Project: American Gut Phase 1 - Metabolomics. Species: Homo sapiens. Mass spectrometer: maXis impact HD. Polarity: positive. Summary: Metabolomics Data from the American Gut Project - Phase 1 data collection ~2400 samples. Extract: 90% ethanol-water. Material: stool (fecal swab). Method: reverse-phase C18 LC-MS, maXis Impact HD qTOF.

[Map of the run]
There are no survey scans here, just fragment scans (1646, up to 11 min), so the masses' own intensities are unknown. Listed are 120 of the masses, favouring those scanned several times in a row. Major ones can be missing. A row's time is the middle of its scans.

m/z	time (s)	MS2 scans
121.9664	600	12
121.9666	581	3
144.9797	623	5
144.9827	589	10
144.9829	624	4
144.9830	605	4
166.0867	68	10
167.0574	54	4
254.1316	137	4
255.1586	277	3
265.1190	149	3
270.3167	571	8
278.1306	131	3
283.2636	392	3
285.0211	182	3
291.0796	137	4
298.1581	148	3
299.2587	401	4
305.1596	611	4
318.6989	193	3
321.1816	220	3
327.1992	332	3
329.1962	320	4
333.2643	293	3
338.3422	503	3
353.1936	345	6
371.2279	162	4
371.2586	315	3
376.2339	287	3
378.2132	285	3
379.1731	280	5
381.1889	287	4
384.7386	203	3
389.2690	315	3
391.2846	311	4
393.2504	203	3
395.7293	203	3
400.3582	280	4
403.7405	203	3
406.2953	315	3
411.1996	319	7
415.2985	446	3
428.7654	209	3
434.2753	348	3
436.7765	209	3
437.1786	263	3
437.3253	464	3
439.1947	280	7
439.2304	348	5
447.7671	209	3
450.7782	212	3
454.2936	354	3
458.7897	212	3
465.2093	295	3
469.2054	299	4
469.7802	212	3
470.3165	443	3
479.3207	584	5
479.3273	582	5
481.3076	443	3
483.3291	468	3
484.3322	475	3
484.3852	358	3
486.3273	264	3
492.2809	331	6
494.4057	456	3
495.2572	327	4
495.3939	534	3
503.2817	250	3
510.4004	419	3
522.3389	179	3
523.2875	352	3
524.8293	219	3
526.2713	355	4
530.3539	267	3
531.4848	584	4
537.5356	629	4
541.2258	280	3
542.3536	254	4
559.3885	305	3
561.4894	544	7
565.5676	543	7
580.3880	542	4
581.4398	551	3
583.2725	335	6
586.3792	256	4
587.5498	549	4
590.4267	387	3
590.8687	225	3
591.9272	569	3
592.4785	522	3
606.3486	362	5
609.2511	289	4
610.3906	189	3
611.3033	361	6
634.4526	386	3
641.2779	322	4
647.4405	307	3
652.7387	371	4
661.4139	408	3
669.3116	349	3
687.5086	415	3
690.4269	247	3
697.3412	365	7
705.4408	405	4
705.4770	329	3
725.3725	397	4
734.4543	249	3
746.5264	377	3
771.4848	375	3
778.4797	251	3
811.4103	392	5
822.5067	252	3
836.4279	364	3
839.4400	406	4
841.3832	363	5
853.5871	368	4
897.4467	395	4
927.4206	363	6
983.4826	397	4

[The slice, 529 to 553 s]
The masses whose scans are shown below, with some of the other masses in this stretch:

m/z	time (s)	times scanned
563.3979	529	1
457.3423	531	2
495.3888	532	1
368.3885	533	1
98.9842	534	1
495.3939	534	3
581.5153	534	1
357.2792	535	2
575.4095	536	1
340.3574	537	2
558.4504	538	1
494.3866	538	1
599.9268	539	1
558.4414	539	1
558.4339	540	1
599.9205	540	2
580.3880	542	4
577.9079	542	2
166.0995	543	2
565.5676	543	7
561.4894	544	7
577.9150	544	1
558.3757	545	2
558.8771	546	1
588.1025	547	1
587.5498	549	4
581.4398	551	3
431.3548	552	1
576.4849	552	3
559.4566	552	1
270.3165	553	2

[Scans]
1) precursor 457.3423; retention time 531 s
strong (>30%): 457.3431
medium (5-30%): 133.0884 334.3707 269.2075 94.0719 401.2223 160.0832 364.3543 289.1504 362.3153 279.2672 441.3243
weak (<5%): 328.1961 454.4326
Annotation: Tentative composition C28H45N2O3+. This scan alone may not settle the call.

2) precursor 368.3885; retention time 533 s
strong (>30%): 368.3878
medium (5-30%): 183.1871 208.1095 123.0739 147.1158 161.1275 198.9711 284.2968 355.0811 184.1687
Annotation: Tentative composition C24H50NO+. This scan alone may not settle the call.

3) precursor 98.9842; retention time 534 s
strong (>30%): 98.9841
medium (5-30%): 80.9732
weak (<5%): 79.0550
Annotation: Precursor loses H2O to 80.9732. Tentative composition H4O4P+. Possibly formed in the source. (p = 0.90)

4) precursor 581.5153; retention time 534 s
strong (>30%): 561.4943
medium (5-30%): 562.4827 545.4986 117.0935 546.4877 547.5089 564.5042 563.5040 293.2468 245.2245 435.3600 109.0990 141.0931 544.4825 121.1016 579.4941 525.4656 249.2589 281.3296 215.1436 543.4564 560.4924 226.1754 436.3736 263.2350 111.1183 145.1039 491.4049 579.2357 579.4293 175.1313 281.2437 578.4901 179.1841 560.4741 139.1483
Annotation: Precursor loses H2O to 563.5040. Tentative composition C36H69O5+. Some main peaks are unassigned, so the spectrum may be mixed.

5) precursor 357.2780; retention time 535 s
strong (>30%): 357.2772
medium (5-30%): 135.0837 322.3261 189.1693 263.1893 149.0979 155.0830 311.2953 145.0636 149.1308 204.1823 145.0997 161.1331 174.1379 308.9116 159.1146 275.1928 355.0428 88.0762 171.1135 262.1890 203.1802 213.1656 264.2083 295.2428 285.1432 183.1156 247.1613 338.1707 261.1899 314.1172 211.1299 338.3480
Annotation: The ion is C24H37O2+. This scan alone may not settle the call.

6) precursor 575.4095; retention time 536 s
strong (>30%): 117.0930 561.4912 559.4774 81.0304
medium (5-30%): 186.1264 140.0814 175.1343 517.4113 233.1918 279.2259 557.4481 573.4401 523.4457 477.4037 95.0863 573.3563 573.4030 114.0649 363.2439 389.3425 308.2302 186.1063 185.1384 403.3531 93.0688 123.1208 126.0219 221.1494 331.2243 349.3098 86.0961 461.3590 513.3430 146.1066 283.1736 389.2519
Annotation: Small ions: 95.0863 C7H11+, 93.0688 C7H9+, 86.0961 C5H12N+. No formula scored well. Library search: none.

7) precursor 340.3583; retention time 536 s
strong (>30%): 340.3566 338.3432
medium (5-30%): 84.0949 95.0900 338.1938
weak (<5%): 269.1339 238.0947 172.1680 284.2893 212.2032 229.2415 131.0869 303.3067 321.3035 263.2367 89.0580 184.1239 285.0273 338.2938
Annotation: Tentative composition C22H46NO+. This scan alone may not settle the call.

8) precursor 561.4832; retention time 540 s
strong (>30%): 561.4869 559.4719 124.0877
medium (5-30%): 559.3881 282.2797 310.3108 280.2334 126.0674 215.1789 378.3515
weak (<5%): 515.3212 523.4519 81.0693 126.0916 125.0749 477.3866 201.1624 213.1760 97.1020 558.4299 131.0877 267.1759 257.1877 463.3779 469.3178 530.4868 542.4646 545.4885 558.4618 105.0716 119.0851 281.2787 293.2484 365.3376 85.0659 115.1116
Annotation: Small ions: 126.0916 C7H12NO+, 119.0851 C9H11+, 81.0693 C6H9+. No formula scored well. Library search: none.

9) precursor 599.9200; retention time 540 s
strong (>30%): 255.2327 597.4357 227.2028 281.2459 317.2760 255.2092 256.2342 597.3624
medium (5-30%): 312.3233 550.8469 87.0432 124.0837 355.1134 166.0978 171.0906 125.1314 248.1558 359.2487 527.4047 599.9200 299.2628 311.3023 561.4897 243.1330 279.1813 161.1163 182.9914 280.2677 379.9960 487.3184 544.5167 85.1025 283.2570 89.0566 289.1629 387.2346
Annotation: Small ions: 171.0906 C11H11N2+, 125.1314 C9H17+, 87.0432 C4H7O2+. No formula scored well. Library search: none.

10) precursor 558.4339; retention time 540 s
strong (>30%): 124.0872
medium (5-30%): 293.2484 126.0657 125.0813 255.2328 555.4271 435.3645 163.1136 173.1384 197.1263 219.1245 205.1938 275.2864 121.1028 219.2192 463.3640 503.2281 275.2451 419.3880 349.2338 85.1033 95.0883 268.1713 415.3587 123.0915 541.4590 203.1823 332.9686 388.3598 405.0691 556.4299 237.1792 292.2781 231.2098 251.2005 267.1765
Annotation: Small ions: 173.1384 C7H17N4O+, 126.0657 C5H8N3O+, 125.0813 C5H9N4+, 123.0915 C7H11N2+. No formula scored well. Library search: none.

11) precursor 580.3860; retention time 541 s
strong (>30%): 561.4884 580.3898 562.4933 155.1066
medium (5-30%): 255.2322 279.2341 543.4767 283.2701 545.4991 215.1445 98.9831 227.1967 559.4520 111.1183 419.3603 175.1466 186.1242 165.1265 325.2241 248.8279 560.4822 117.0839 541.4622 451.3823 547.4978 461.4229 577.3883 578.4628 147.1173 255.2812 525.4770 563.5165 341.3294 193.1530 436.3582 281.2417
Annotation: Small ions: 155.1066 C9H15O2+, 147.1173 C11H15+. No formula scored well. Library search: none.

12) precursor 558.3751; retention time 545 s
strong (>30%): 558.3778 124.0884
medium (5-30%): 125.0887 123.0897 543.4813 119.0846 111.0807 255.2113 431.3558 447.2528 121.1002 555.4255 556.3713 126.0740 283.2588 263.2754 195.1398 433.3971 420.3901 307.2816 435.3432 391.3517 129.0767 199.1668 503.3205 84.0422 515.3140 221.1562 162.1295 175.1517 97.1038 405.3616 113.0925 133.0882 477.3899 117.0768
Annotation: Small ions: 121.1002 C9H13+, 119.0846 C9H11+, 111.0807 C7H11O+. No formula scored well. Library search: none.

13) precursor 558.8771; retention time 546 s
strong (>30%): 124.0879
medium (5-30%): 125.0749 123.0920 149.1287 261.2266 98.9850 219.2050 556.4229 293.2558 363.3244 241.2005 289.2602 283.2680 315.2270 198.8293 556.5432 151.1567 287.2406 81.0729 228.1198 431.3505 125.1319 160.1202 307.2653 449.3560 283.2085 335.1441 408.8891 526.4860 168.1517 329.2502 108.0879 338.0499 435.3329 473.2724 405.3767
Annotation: Small ions: 125.1319 C9H17+, 123.0920 C7H11N2+. No formula scored well. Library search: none.

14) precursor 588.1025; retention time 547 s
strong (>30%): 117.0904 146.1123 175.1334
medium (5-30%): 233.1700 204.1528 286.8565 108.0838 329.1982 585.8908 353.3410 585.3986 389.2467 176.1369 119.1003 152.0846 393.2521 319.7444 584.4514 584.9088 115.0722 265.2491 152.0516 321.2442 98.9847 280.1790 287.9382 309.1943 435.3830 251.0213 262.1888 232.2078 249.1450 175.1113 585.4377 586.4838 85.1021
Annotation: No formula scored well. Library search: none.

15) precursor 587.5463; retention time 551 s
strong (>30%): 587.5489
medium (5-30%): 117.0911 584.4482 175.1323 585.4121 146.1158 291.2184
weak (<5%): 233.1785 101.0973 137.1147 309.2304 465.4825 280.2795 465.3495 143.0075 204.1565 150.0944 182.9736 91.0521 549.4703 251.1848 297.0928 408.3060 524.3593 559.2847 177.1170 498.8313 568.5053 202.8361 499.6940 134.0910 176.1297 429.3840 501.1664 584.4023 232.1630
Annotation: Tentative composition C36H72N2NaO2+. This ion alone may not settle the call.

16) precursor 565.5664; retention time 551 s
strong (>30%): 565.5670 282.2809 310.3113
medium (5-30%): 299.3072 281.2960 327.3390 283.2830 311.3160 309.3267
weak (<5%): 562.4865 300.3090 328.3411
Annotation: The ion is C36H73N2O2+. This scan alone may not settle the call.

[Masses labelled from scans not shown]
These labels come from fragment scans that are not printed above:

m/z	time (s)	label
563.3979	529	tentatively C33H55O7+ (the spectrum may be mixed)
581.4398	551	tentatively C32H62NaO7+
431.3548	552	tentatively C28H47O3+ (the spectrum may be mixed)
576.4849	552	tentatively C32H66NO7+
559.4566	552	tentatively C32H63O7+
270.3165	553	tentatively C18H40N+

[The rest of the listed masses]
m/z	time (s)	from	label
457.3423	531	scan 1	tentatively C28H45N2O3+
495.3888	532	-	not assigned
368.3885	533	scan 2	tentatively C24H50NO+
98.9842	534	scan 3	tentatively H4O4P+
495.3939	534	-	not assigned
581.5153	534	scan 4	tentatively C36H69O5+ (the spectrum may be mixed)
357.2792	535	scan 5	probably C24H37O2+
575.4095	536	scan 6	not assigned
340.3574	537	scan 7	tentatively C22H46NO+
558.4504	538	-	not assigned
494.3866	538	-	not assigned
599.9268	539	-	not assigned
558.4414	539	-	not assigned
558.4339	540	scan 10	not assigned
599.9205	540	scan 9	not assigned
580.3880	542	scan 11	not assigned
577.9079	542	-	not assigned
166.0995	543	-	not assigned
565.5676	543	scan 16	probably C36H73N2O2+
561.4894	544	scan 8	not assigned
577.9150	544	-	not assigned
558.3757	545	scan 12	not assigned
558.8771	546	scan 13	not assigned
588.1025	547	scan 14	not assigned
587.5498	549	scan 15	tentatively C36H72N2NaO2+